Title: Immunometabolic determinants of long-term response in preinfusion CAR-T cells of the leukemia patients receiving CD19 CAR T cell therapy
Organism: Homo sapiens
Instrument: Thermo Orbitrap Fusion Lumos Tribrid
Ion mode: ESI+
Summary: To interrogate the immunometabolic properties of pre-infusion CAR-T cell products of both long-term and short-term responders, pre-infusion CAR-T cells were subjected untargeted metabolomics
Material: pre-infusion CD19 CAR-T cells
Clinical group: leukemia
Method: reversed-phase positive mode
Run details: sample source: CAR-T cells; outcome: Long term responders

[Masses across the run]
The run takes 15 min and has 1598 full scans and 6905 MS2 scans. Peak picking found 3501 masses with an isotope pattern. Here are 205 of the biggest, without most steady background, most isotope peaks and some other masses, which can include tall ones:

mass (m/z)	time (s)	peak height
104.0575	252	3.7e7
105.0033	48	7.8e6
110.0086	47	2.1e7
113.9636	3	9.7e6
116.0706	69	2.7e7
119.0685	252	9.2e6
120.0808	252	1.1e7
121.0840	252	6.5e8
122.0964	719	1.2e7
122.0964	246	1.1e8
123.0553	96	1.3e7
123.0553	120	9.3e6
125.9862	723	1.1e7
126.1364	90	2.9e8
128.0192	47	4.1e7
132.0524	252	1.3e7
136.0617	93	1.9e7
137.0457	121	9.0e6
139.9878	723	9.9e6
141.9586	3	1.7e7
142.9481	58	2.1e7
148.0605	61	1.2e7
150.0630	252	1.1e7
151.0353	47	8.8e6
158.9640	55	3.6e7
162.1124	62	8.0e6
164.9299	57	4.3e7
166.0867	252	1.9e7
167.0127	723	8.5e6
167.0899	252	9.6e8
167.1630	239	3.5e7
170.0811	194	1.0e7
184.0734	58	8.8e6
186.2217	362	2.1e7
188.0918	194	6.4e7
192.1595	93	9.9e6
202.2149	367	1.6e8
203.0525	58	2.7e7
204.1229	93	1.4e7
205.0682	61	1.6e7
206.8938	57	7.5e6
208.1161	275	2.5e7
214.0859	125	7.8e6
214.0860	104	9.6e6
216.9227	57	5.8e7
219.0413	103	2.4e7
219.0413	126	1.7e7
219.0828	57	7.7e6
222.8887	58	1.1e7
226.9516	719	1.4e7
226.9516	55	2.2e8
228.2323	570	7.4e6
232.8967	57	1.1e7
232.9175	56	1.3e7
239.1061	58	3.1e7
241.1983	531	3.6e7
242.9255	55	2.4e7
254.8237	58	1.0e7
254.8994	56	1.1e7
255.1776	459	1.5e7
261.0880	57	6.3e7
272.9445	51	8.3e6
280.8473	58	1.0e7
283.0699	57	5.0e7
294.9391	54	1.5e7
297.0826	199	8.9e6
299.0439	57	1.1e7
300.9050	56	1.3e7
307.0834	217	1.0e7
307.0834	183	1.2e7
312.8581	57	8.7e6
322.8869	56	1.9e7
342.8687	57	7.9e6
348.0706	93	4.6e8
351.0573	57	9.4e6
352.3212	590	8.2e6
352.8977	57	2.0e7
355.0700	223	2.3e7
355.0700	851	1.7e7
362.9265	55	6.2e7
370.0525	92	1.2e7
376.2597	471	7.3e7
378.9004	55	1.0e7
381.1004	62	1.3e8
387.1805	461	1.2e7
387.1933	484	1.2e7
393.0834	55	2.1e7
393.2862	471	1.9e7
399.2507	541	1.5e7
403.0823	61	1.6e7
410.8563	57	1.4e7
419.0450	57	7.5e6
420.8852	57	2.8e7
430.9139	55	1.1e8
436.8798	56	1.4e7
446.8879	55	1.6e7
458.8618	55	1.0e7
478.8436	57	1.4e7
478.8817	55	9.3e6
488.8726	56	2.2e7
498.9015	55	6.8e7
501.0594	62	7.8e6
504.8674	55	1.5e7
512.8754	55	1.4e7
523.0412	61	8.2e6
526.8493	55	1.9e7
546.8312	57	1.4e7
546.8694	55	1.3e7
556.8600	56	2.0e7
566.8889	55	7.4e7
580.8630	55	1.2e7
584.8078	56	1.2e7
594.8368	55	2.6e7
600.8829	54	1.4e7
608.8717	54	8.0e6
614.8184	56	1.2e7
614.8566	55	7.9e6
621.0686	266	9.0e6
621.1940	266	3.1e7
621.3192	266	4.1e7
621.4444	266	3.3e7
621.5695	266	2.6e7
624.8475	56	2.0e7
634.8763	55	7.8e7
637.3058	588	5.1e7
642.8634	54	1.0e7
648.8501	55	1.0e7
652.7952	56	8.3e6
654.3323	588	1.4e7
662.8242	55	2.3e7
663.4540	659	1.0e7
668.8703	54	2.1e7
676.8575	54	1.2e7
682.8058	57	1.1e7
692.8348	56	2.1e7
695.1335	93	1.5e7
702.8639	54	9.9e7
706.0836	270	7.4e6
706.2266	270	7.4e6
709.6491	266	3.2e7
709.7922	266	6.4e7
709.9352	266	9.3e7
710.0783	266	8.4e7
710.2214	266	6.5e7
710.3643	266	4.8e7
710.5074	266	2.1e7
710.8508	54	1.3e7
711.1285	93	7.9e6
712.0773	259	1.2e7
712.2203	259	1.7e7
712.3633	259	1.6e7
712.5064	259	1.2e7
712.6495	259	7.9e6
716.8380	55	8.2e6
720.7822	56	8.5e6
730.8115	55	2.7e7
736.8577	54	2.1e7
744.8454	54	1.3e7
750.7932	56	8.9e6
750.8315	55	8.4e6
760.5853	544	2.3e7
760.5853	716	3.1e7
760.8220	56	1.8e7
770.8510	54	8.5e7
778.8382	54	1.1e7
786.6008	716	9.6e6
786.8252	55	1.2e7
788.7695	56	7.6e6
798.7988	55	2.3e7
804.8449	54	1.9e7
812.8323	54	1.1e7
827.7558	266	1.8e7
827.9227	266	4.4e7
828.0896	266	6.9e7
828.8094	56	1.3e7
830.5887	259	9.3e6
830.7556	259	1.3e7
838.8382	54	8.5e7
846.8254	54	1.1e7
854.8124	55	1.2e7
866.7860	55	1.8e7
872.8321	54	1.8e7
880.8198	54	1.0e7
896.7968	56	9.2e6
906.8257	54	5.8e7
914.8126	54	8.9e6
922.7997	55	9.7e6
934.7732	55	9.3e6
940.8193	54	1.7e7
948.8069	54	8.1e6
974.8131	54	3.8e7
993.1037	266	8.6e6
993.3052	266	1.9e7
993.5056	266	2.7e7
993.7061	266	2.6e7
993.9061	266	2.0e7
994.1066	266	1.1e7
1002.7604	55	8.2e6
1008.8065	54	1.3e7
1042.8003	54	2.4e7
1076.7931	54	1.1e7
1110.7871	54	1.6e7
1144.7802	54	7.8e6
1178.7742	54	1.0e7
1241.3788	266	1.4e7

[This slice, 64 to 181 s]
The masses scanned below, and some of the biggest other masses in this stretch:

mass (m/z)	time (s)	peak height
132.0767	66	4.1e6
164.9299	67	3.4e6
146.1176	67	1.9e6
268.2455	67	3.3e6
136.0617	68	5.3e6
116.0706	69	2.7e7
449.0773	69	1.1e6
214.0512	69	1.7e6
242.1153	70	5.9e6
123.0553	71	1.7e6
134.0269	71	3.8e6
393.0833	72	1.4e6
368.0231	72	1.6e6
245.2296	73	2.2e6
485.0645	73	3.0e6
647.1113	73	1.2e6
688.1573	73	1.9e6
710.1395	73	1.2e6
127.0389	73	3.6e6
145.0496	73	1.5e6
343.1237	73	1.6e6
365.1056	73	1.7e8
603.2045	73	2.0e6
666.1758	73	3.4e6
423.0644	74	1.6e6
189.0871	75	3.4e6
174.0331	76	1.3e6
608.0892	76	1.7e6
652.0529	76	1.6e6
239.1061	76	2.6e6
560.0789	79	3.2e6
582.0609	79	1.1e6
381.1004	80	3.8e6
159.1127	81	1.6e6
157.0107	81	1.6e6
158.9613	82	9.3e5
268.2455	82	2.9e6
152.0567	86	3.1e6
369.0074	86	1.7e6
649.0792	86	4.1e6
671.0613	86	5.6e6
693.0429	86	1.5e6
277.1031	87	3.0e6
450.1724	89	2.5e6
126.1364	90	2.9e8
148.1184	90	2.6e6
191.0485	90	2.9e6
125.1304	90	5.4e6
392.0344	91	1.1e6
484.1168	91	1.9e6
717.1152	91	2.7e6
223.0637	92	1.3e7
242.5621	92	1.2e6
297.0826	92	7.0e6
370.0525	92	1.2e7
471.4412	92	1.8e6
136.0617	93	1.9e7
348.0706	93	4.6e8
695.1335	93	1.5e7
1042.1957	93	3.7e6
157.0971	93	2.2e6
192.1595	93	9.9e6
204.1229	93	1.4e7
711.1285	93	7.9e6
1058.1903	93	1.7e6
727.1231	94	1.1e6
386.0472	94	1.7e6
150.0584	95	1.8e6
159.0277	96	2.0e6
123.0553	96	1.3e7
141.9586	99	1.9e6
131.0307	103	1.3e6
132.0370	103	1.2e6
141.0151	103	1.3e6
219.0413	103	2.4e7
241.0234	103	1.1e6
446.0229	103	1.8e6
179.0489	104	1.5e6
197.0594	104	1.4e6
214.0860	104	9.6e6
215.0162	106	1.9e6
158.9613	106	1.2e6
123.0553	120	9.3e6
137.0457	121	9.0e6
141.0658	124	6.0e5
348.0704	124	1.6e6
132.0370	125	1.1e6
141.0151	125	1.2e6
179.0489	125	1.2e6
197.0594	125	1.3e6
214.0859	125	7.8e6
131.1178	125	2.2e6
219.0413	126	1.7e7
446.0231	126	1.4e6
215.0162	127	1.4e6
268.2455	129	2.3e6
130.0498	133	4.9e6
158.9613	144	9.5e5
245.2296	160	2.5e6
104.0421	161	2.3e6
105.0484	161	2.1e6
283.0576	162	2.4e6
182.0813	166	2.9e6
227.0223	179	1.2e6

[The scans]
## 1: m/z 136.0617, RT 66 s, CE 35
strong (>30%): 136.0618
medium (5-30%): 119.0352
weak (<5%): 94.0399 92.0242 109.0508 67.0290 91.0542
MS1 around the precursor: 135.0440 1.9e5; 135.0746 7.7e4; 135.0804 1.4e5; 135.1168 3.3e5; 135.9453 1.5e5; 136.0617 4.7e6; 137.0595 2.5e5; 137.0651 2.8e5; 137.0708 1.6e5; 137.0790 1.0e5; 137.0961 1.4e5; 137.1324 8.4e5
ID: [M+H]+ of Adenine (C5H5N5); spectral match. Nc1ncnc2[nH]cnc12. Belongs to Imidazopyrimidines.
Fragment ions: 67.0290 = C3H3N2+; 92.0242 = C4H2N3+; 94.0399 = C4H4N3+; 109.0508 = C4H5N4+; 119.0352 = C5H3N4+; 136.0618 = C5H6N5+ (precursor)

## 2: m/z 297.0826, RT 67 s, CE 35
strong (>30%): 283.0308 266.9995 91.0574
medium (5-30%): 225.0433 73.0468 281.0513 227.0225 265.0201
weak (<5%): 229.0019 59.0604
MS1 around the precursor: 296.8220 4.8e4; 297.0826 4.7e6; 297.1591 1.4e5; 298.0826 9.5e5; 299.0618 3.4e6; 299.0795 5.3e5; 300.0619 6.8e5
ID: Likely siloxane background ion. (p = 0.95)

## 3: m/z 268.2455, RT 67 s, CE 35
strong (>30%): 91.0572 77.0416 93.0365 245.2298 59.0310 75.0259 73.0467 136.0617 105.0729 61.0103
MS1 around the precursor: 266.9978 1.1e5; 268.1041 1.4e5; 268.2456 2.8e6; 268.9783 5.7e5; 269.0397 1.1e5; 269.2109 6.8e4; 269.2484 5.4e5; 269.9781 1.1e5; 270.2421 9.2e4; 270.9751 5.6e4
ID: No confident formula. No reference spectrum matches.

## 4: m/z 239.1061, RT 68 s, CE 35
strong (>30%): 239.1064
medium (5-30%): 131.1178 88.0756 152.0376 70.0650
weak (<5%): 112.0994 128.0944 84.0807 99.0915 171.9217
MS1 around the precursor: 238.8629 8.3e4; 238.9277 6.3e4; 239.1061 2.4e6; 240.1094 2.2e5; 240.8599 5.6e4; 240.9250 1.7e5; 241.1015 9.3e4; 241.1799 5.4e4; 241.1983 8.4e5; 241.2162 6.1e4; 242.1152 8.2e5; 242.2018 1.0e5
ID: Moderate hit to 4-(2-Hydroxyethyl)-1-piperazineethanesulfonic acid, O=S(=O)(O)CCN1CCN(CCO)CC1; C8H18N2O4S as [M+H]+. The formula is firmer than the structure. Compound class: Organoheterocyclic compounds > Diazinanes.
Fragment ions: 70.0650 = C4H8N+; 84.0807 = C5H10N+; 88.0756 = C4H10NO+; 99.0915 = C5H11N2+; 131.1178 = C6H15N2O+; 152.0376 = C4H10NO3S+; 239.1064 = C8H19N2O4S+ (precursor)

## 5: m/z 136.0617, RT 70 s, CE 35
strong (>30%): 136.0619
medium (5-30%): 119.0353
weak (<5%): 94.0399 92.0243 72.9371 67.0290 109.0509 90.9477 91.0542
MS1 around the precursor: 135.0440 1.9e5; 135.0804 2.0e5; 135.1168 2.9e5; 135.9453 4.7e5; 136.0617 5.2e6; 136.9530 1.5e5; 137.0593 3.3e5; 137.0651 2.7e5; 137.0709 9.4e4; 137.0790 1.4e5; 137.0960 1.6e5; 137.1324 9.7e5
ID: Neutral formula C5H5N5 ([M+H]+); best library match Adenine, SMILES c12nc[nH]c1ncnc2N. Isomers are not excluded. (Imidazopyrimidines).
Fragment ions: 67.0290 = C3H3N2+; 92.0243 = C4H2N3+; 94.0399 = C4H4N3+; 109.0509 = C4H5N4+; 119.0353 = C5H3N4+; 136.0619 = C5H6N5+ (precursor)

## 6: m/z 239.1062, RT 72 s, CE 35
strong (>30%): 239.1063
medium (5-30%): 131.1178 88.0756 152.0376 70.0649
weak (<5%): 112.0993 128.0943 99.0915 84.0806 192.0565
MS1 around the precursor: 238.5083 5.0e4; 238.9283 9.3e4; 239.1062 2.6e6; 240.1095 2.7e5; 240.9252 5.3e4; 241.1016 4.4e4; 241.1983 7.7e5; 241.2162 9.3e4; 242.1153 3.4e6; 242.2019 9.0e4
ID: Level 2: 4-(2-Hydroxyethyl)-1-piperazineethanesulfonic acid | C8H18N2O4S | [M+H]+ | OCCN1CCN(CCS(=O)(=O)O)CC1. Class: Organoheterocyclic compounds / Diazinanes.
Fragment ions: 70.0649 = C4H8N+; 84.0806 = C5H10N+; 88.0756 = C4H10NO+; 99.0915 = C5H11N2+; 131.1178 = C6H15N2O+ from *N1CCN(CCO)CC1; 152.0376 = C4H10NO3S+; 239.1063 = C8H19N2O4S+ (precursor)

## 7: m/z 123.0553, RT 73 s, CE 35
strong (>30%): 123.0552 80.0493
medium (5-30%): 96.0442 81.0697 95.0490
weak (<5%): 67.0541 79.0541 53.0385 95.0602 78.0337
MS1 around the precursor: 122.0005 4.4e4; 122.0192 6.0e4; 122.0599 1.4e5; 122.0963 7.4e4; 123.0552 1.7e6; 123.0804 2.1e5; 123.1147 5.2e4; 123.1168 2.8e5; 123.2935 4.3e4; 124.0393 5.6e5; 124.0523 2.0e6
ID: C6H6N2O, [M+H]+: Nicotinamide or an isomer (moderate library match). NC(=O)c1cccnc1 Ambiguous: Isonicotinamide (NC(=O)c1ccncc1) fits too. Compound class: Pyridines and derivatives.
Fragment ions: 53.0385 = C4H5+; 78.0337 = C5H4N+; 80.0493 = C5H6N+; 96.0442 = C5H6NO+; 123.0552 = C6H7N2O+ (precursor)

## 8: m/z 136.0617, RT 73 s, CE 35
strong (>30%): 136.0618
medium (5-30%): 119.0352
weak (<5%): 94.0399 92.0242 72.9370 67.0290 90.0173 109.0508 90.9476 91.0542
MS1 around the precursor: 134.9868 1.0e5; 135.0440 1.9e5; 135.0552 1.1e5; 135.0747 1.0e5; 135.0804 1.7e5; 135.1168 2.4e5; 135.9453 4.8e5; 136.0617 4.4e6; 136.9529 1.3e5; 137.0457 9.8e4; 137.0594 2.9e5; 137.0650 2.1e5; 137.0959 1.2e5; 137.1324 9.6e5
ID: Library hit: Adenine; C5H5N5; [M+H]+; Nc1ncnc2[nH]cnc12. (Imidazopyrimidines).
Fragment ions: 67.0290 = C3H3N2+; 92.0242 = C4H2N3+; 94.0399 = C4H4N3+; 109.0508 = C4H5N4+; 119.0352 = C5H3N4+; 136.0618 = C5H6N5+ (precursor)

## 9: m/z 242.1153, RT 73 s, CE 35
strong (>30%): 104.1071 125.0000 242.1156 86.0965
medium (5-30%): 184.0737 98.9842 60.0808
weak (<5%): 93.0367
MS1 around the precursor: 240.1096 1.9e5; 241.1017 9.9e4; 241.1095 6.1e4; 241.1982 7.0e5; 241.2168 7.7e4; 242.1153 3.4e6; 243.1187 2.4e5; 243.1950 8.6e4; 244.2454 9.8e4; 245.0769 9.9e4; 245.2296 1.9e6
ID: Composition C8H21NO5P+; not identified further. (p = 0.95).
Structure candidates, most likely first: 17% C[N+](C)(C)CCOP(=O)(O)OCCCO as [M+H]+; 10% CC(O)COP(=O)([O-])OCC[N+](C)(C)C as [M+H]+ (in silico); 5% CC(CO)OP(=O)([O-])OCC[N+](C)(C)C as [M+H]+ (in silico); 68% something else
Fragment ions: 60.0808 = C3H10N+; 86.0965 = C5H12N+; 98.9842 = H4O4P+; 104.1071 = C5H14NO+; 125.0000 = C2H6O4P+; 184.0737 = C5H15NO4P+; 242.1156 = C8H21NO5P+ (precursor)

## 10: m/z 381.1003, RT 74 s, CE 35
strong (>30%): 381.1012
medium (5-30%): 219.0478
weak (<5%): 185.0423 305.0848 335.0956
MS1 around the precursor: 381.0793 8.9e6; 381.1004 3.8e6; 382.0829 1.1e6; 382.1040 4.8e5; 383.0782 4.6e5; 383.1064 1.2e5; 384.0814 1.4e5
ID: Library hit: Lactobionic acid; C12H22O12; [M+Na]+; O=C(O)C(O)C(O)C(OC1OC(CO)C(O)C(O)C1O)C(O)CO. No standard was run, so an isomer is possible. Belongs to Lipids and lipid-like molecules > Fatty Acyls.
Fragment ions: 185.0423 = C6H10NaO5+; 219.0478 = C6H12NaO7+; 305.0848 = C10H18NaO9+; 335.0956 = C11H20NaO10+; 381.1012 = C12H22NaO12+ (precursor)

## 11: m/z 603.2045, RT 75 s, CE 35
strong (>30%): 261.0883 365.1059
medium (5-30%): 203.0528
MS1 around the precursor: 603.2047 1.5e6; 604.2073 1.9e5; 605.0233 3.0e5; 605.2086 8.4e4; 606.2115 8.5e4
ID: Candidate ion formulas, none certain: C28H36NaO13+, score 0.25. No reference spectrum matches.

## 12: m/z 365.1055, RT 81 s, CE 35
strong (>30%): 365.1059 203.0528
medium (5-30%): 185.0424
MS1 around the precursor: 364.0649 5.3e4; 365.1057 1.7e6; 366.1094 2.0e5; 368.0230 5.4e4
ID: Ion C12H22NaO11+, likely [M+Na]+ of C12H22O11; structure open. (p = 0.79).
Fragment ions: 185.0424 = C6H10NaO5+; 203.0528 = C6H12NaO6+; 365.1059 = C12H22NaO11+ (precursor)

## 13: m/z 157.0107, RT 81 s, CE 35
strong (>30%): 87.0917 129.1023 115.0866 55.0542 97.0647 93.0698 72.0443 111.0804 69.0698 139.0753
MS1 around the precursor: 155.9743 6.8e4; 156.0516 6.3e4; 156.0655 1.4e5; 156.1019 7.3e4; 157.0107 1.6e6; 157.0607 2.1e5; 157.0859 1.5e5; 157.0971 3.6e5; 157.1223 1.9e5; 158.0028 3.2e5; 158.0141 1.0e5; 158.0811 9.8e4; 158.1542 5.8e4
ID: No confident formula. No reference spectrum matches.

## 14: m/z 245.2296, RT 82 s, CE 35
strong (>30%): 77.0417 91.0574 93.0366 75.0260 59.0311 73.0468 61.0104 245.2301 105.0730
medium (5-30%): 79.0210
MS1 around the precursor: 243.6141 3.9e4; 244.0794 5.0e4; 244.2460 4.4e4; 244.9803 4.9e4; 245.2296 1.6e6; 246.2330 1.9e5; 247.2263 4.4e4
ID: No confident formula. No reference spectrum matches.

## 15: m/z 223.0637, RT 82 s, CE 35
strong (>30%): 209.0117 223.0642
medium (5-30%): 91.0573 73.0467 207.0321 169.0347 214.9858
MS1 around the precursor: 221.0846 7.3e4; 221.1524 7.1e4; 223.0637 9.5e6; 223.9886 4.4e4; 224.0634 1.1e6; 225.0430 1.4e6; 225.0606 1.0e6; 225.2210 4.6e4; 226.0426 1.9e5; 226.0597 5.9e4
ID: Likely metal adduct ion. (p = 0.55)

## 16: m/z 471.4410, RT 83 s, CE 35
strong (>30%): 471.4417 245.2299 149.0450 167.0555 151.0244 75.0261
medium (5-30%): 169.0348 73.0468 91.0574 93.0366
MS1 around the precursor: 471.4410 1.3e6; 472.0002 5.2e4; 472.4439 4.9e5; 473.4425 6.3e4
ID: No confident formula. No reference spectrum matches.

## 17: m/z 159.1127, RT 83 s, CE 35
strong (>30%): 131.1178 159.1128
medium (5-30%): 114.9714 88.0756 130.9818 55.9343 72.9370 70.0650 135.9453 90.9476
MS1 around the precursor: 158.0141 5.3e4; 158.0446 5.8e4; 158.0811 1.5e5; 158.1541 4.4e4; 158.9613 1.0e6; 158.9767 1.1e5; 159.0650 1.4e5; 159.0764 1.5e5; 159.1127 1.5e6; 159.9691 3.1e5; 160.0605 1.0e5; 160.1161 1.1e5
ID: [M+H]+ of C7H14N2O2; a weak lead is 4-(2-hydroxyethyl)piperazine-1-carbaldehyde, O=CN1CCN(CCO)CC1 or something close to it. (p = 0.52).
Structure candidates for C7H14N2O2 [M+H]+, most likely first: 41% 4-(2-hydroxyethyl)piperazine-1-carbaldehyde, O=CN1CCN(CCO)CC1; 3% 2-(2-hydroxyethyl)piperazine-1-carbaldehyde, O=CN1CCNCC1CCO; 56% something else
Fragment ions: 70.0650 = C4H8N+; 88.0756 = C4H10NO+; 131.1178 = C6H15N2O+; 159.1128 = C7H15N2O2+ (precursor)

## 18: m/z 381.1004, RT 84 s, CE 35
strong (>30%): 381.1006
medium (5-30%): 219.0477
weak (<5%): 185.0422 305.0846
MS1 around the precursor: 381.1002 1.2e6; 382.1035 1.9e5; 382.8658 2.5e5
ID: [M+Na]+ of C12H22O12; probably Lactobionic acid, O=C(O)C(O)C(O)C(OC1OC(CO)C(O)C(O)C1O)C(O)CO or a near isomer. (p = 0.83).
Structure candidates for C12H22O12 [M+Na]+, most likely first: 44% Lactobionic acid, O=C(O)C(O)C(O)C(OC1OC(CO)C(O)C(O)C1O)C(O)CO; 5% melibionic acid, O=C(O)C(O)C(O)C(O)C(O)COC1OC(CO)C(O)C(O)C1O; 51% something else
Fragment ions: 185.0422 = C6H10NaO5+; 219.0477 = C6H12NaO7+; 305.0846 = C10H18NaO9+; 381.1006 = C12H22NaO12+ (precursor)

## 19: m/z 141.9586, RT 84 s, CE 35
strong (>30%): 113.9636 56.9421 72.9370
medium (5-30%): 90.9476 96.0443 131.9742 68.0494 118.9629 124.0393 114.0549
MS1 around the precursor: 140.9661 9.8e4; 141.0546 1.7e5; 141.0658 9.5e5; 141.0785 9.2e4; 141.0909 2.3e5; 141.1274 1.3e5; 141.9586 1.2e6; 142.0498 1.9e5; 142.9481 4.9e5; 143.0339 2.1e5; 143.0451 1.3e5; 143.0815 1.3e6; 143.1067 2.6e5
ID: Likely iron adduct ion: FeC3H4NO2+. (p = 0.97)

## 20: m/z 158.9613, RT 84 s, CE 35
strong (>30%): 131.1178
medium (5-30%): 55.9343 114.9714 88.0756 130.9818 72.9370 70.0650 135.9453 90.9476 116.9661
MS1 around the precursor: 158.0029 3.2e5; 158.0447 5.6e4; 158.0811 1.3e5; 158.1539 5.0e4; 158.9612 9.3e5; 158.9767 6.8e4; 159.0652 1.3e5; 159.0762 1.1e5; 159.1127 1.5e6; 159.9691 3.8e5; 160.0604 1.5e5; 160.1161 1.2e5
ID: Likely salt cluster ion. (p = 0.97) The spectrum may be mixed.

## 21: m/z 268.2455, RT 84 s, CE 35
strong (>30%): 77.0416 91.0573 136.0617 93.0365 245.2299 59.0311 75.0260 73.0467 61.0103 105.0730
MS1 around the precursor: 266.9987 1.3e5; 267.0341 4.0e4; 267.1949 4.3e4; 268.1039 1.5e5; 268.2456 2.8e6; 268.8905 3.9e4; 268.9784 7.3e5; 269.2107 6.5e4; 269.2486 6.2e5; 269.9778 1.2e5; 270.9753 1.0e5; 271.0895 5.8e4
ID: No confident formula. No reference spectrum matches.

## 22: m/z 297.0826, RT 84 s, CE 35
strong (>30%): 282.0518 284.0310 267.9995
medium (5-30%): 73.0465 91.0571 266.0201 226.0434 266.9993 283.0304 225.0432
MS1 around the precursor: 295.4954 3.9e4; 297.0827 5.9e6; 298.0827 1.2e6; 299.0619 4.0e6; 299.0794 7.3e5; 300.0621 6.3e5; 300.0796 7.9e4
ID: Likely metal adduct ion. (p = 0.81)

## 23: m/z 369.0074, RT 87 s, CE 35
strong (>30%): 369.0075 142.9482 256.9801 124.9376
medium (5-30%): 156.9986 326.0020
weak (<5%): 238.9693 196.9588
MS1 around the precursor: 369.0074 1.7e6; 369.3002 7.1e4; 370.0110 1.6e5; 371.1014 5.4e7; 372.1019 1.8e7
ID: Likely inorganic or metal-containing ion. (p = 0.80)

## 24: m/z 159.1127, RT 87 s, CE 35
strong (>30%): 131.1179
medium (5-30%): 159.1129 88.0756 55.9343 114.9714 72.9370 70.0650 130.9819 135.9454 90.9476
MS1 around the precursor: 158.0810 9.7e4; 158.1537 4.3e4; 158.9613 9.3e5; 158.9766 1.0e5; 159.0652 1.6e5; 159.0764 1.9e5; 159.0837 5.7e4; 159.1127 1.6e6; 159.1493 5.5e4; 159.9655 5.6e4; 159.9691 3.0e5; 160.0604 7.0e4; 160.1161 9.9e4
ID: [M+H]+ of C7H14N2O2; a weak lead is 4-(2-hydroxyethyl)piperazine-1-carbaldehyde, O=CN1CCN(CCO)CC1 or something close to it. (p = 0.52) The spectrum may be mixed.
Structure candidates for C7H14N2O2 [M+H]+, most likely first: 42% 4-(2-hydroxyethyl)piperazine-1-carbaldehyde, O=CN1CCN(CCO)CC1; 3% 2-(2-hydroxyethyl)piperazine-1-carbaldehyde, O=CN1CCNCC1CCO; 55% something else
Fragment ions: 70.0650 = C4H8N+; 88.0756 = C4H10NO+; 131.1179 = C6H15N2O+; 159.1129 = C7H15N2O2+ (precursor)

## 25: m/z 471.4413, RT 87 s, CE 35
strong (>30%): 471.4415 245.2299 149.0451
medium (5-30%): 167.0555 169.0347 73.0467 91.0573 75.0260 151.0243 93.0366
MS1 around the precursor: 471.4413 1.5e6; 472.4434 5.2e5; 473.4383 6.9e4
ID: No confident formula. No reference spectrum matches.

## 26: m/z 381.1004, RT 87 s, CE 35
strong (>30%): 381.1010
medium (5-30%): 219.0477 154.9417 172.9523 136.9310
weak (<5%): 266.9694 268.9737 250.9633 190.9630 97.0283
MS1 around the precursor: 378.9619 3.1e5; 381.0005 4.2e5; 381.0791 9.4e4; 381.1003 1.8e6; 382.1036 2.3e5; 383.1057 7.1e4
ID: [M+Na]+ of C12H22O12; a weak lead is Lactobionic acid, O=C(O)C(O)C(O)C(OC1OC(CO)C(O)C(O)C1O)C(O)CO or something close to it.

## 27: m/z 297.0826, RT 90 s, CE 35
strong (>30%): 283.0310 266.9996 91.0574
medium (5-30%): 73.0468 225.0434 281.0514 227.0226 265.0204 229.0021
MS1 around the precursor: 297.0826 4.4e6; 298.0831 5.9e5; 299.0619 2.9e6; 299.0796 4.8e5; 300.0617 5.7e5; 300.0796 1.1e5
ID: Likely siloxane background ion. (p = 0.95)

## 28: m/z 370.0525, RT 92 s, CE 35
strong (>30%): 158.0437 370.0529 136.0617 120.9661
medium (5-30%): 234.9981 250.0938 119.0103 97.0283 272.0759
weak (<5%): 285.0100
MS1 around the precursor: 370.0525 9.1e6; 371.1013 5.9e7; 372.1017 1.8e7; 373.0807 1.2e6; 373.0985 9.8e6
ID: Neutral formula C10H14N5O7P ([M+Na]+); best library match adenosine 5'-monophosphate, SMILES Nc1ncnc2c1ncn2C1OC(COP(=O)(O)O)C(O)C1O. Belongs to Nucleosides, nucleotides, and analogues / Purine nucleotides.
Fragment ions: 97.0283 = C5H5O2+; 119.0103 = C5H4NaO2+; 136.0617 = C5H6N5+ protonated adenine; 158.0437 = C5H5N5Na+; 370.0529 = C10H14N5NaO7P+ (precursor)

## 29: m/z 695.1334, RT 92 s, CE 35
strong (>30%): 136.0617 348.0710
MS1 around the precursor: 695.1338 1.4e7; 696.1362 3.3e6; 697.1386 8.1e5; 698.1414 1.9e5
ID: Comes out with scan 28, and the two masses fit one molecule, C10H14N5O7P, as [M+Na]+ there and [2M+H]+ here. So this ion is probably C20H29N10O14P2+.
Fragment ions: 136.0617 = C5H6N5+

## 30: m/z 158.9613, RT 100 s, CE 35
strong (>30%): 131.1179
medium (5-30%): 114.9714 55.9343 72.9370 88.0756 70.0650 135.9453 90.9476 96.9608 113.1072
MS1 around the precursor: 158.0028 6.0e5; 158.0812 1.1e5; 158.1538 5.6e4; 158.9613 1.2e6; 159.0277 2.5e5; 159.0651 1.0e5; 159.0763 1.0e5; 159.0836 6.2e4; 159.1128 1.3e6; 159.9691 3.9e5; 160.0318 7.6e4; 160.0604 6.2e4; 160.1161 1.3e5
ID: Likely salt cluster ion. (p = 0.97) The spectrum may be mixed.

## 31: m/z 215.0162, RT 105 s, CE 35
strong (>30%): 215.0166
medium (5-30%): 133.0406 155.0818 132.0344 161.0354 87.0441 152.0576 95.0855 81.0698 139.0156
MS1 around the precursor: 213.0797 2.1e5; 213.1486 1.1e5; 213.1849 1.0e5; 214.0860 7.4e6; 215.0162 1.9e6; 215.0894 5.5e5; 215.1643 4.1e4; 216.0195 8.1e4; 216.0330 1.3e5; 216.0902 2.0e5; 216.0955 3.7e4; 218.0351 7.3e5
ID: Low-mass fragments fit 87.0441 C4H7O2+. No confident formula. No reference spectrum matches.

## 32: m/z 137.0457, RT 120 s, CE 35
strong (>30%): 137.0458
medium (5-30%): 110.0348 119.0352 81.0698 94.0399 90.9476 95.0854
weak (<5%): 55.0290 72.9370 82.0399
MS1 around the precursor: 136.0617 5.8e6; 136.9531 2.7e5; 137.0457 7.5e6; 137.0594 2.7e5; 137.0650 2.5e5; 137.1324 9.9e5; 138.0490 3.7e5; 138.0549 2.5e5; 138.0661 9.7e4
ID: [M+H]+ of C5H4N4O; probably Hypoxanthine, Oc1ncnc2nc[nH]c12 or a near isomer. (p = 0.71). Class: Imidazopyrimidines.
Structure candidates for C5H4N4O [M+H]+, most likely first: 43% Hypoxanthine, Oc1ncnc2nc[nH]c12; 57% something else
Fragment ions: 55.0290 = C2H3N2+; 82.0399 = C3H4N3+; 94.0399 = C4H4N3+; 110.0348 = C4H4N3O+; 119.0352 = C5H3N4+; 137.0458 = C5H5N4O+ (precursor)

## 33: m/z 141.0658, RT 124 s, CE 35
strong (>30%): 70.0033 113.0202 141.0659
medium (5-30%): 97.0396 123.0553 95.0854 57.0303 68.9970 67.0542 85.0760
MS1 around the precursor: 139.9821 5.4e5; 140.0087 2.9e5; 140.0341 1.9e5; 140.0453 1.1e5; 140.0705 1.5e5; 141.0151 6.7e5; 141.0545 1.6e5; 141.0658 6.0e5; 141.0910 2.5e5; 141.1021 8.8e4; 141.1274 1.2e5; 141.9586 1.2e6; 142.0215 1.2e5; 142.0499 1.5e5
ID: Tentative composition C6H9N2O2+. Much of the strong signal is not assigned to this ion. The spectrum may be mixed.

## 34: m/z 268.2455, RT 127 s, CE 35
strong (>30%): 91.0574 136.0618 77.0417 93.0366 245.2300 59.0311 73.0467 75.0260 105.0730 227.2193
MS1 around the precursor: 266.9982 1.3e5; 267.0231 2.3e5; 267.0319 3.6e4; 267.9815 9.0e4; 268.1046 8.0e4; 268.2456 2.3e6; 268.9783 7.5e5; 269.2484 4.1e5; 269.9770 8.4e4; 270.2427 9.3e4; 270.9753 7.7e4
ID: No confident formula. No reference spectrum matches.

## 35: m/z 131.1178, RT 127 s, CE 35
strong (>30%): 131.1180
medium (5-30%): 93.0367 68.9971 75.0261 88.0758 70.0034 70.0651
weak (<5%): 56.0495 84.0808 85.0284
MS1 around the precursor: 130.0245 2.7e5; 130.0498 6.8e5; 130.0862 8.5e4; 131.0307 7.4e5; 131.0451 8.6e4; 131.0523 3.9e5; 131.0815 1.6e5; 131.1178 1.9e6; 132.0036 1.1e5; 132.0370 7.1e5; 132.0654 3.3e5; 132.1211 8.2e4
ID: Composition C6H15N2O+; not identified further. Possibly formed in the source.

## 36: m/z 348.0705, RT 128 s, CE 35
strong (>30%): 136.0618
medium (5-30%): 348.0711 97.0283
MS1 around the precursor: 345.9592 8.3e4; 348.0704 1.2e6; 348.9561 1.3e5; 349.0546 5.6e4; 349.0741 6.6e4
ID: [M+H]+ of C10H14N5O7P; a weak lead is adenosine 5'-monophosphate, Nc1ncnc2c1ncn2C1OC(COP(=O)(O)O)C(O)C1O or something close to it. (p = 0.59).
Structure candidates, most likely first: 39% adenosine 5'-monophosphate, Nc1ncnc2c1ncn2C1OC(COP(=O)(O)O)C(O)C1O as [M+H]+; 6% 2'-Adenylic acid, Nc1ncnc2c1ncn2C1OC(CO)C(O)C1OP(=O)(O)O as [M+H]+; 4% 3'-AMP, Nc1ncnc2c1ncn2C1OC(CO)C(OP(=O)(O)O)C1O as [M+H]+; 3% Nc1ncnc2c1ncn2C1OC(CO)C(O[P+](O)(O)O)C1O as [M]+; 48% something else
Fragment ions: 97.0283 = C5H5O2+; 136.0618 = C5H6N5+; 348.0711 = C10H15N5O7P+ (precursor)

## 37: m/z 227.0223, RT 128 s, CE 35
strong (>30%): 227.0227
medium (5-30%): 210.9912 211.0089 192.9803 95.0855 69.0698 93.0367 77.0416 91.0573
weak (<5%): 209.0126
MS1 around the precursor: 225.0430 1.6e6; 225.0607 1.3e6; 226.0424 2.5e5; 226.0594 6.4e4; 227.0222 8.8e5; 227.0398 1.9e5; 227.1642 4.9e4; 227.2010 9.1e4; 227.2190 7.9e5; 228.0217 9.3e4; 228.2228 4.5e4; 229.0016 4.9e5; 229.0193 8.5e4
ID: Low-mass fragments fit 69.0698 C5H9+. No confident formula. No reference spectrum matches. The spectrum may be mixed.

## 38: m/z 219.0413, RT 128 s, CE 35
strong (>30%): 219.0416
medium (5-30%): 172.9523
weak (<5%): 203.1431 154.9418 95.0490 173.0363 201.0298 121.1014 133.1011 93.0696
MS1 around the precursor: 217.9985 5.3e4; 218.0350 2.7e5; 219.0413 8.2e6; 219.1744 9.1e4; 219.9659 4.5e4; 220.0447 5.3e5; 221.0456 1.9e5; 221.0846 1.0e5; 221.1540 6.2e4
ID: Precursor loses H2O to 201.0298, CH2O2 to 173.0363. Low-mass fragments fit 95.0490 C6H7O+, 93.0696 C7H9+. No confident formula. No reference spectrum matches.

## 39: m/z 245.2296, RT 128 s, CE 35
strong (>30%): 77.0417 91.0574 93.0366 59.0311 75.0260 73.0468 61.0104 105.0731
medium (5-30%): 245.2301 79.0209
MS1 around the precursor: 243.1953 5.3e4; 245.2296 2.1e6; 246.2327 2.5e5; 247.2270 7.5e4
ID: No confident formula. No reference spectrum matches.

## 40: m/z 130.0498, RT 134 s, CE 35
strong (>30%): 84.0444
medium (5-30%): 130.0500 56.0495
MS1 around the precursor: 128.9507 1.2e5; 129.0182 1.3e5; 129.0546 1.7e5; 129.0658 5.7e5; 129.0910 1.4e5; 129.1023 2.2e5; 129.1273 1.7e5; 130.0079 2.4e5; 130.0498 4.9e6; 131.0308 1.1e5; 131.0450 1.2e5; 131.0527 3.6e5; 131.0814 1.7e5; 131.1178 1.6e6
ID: Ion C5H8NO3+, likely [M+H]+ of C5H7NO3; structure open. (p = 0.77). Class: Carboxylic acids and derivatives.
Structure candidates for C5H7NO3 [M+H]+, most likely first: 32% Pyroglutamic acid, O=C1CCC(C(=O)O)N1; 8% 4-Oxoproline, O=C1CNC(C(=O)O)C1; 7% 3-methyl-4-oxoazetidine-2-carboxylic acid, CC1C(=O)NC1C(=O)O; 53% something else
Fragment ions: 56.0495 = C3H6N+; 84.0444 = C4H6NO+; 130.0500 = C5H8NO3+ (precursor)

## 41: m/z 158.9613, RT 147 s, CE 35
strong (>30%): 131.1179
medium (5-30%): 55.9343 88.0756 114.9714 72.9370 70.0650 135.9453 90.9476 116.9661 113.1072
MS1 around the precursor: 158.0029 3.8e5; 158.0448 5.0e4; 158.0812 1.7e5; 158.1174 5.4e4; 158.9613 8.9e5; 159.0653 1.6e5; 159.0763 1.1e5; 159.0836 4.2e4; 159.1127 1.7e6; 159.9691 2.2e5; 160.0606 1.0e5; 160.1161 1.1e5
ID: Likely salt cluster ion. (p = 0.97) The spectrum may be mixed.

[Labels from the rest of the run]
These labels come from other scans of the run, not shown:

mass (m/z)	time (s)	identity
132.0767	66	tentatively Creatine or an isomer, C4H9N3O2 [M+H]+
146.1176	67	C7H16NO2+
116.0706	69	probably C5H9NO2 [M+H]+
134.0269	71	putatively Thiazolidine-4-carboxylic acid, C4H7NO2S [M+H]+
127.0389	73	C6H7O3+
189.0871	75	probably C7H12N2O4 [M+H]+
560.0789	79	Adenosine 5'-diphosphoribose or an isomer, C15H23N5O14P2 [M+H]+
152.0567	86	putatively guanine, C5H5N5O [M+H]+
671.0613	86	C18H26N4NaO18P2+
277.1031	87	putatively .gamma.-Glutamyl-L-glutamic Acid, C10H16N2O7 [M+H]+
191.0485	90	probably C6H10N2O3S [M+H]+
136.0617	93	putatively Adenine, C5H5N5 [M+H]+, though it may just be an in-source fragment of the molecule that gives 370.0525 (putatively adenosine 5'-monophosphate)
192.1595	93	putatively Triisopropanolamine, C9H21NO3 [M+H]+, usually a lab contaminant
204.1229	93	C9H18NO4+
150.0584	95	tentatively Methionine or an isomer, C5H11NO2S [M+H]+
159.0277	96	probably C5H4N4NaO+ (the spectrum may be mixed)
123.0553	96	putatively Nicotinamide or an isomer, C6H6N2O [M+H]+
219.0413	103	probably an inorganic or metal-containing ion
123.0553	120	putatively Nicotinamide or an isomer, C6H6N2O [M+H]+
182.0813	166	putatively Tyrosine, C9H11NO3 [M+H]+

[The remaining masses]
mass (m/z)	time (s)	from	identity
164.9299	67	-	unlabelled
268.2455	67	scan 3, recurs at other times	unlabelled (perhaps background, or a peak's tail)
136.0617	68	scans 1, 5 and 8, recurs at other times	putatively Adenine, C5H5N5 [M+H]+ (perhaps background, or a peak's tail)
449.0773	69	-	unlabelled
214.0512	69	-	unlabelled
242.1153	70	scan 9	C8H21NO5P+
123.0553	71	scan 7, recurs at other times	tentatively Nicotinamide or an isomer, C6H6N2O [M+H]+ (perhaps background, or a peak's tail)
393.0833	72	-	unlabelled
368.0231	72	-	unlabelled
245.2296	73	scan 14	unlabelled
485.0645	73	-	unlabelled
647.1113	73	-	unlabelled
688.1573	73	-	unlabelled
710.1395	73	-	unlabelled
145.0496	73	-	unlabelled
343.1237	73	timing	probably [M+H]+ of the molecule that gives 365.1056 (C12H22O11)
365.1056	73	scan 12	probably C12H22O11 [M+Na]+
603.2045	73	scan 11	unlabelled
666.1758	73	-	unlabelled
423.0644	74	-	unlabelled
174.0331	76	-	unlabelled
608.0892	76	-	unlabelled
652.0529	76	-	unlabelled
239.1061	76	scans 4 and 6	putatively 4-(2-Hydroxyethyl)-1-piperazineethanesulfonic acid, C8H18N2O4S [M+H]+, usually a lab contaminant
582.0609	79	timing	probably [M+Na]+ of the molecule that gives 560.0789 (Adenosine 5'-diphosphoribose or an isomer)
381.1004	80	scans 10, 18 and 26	putatively Lactobionic acid or an isomer, C12H22O12 [M+Na]+
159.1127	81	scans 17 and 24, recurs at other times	tentatively 4-(2-hydroxyethyl)piperazine-1-carbaldehyde or an isomer, C7H14N2O2 [M+H]+, usually a lab contaminant (perhaps background, or a peak's tail)
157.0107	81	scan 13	unlabelled
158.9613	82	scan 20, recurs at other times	probably a salt cluster ion (perhaps background, or a peak's tail)
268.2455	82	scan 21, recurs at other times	unlabelled (perhaps background, or a peak's tail)
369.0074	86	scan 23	probably an inorganic or metal-containing ion
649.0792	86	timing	probably [M+H]+ of the molecule that gives 671.0613 (C18H26N4O18P2)
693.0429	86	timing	probably [M+2Na-H]+ of the molecule that gives 671.0613 (C18H26N4O18P2)
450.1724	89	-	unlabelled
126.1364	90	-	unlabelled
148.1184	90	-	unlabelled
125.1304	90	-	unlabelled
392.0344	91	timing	probably [M+2Na-H]+ of the molecule that gives 370.0525 (putatively adenosine 5'-monophosphate)
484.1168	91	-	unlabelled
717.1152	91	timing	probably [2M+Na]+ of the molecule that gives 370.0525 (putatively adenosine 5'-monophosphate)
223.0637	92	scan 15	probably a metal adduct ion
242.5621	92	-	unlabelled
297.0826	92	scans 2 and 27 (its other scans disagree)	probably a siloxane background ion
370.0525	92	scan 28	putatively adenosine 5'-monophosphate, C10H14N5O7P [M+Na]+
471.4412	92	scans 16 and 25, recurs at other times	unlabelled (perhaps background, or a peak's tail)
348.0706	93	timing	probably [M+H]+ of the molecule that gives 370.0525 (putatively adenosine 5'-monophosphate)
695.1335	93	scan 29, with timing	probably [2M+H]+ of the molecule that gives 370.0525 (putatively adenosine 5'-monophosphate)
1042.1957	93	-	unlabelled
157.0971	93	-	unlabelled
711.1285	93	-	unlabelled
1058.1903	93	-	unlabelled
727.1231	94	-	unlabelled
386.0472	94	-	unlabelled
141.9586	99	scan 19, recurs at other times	probably an iron adduct ion (perhaps background, or a peak's tail)
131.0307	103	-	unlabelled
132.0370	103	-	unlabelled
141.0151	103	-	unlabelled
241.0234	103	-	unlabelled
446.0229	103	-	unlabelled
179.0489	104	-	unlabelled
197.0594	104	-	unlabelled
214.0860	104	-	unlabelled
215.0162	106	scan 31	unlabelled
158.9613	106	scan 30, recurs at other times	probably a salt cluster ion (perhaps background, or a peak's tail)
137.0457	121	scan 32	likely Hypoxanthine or an isomer, C5H4N4O [M+H]+
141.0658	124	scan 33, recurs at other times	tentatively C6H9N2O2+ (the spectrum may be mixed) (perhaps background, or a peak's tail)
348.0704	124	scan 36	tentatively adenosine 5'-monophosphate or an isomer, C10H14N5O7P [M+H]+
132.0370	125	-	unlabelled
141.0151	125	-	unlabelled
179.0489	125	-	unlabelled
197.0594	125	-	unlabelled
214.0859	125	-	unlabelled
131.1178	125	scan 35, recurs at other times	probably C6H15N2O+ (perhaps background, or a peak's tail)
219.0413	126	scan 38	unlabelled
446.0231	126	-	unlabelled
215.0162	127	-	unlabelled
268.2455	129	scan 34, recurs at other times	unlabelled (perhaps background, or a peak's tail)
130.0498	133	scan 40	probably C5H7NO3 [M+H]+
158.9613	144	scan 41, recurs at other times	probably a salt cluster ion (perhaps background, or a peak's tail)
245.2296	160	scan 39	unlabelled
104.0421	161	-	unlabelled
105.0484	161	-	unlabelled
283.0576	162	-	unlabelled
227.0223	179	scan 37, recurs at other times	unlabelled (perhaps background, or a peak's tail)

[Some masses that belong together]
- At 73 s, 2 masses probably come from one molecule, C12H22O11: 365.1056 [M+Na]+ and 343.1237 [M+H]+.
- At 79 s, 2 masses probably come from one molecule, Adenosine 5'-diphosphoribose or an isomer (C15H23N5O14P2): 560.0789 [M+H]+ and 582.0609 [M+Na]+.
- At 86 s, 3 masses probably come from one molecule, C18H26N4O18P2: 671.0613 [M+Na]+, 649.0792 [M+H]+ and 693.0429 [M+2Na-H]+.
- At 92 s, 5 masses probably come from one molecule, putatively adenosine 5'-monophosphate (C10H14N5O7P): 370.0525 [M+Na]+, 348.0706 [M+H]+, 392.0344 [M+2Na-H]+, 695.1335 [2M+H]+ and 717.1152 [2M+Na]+.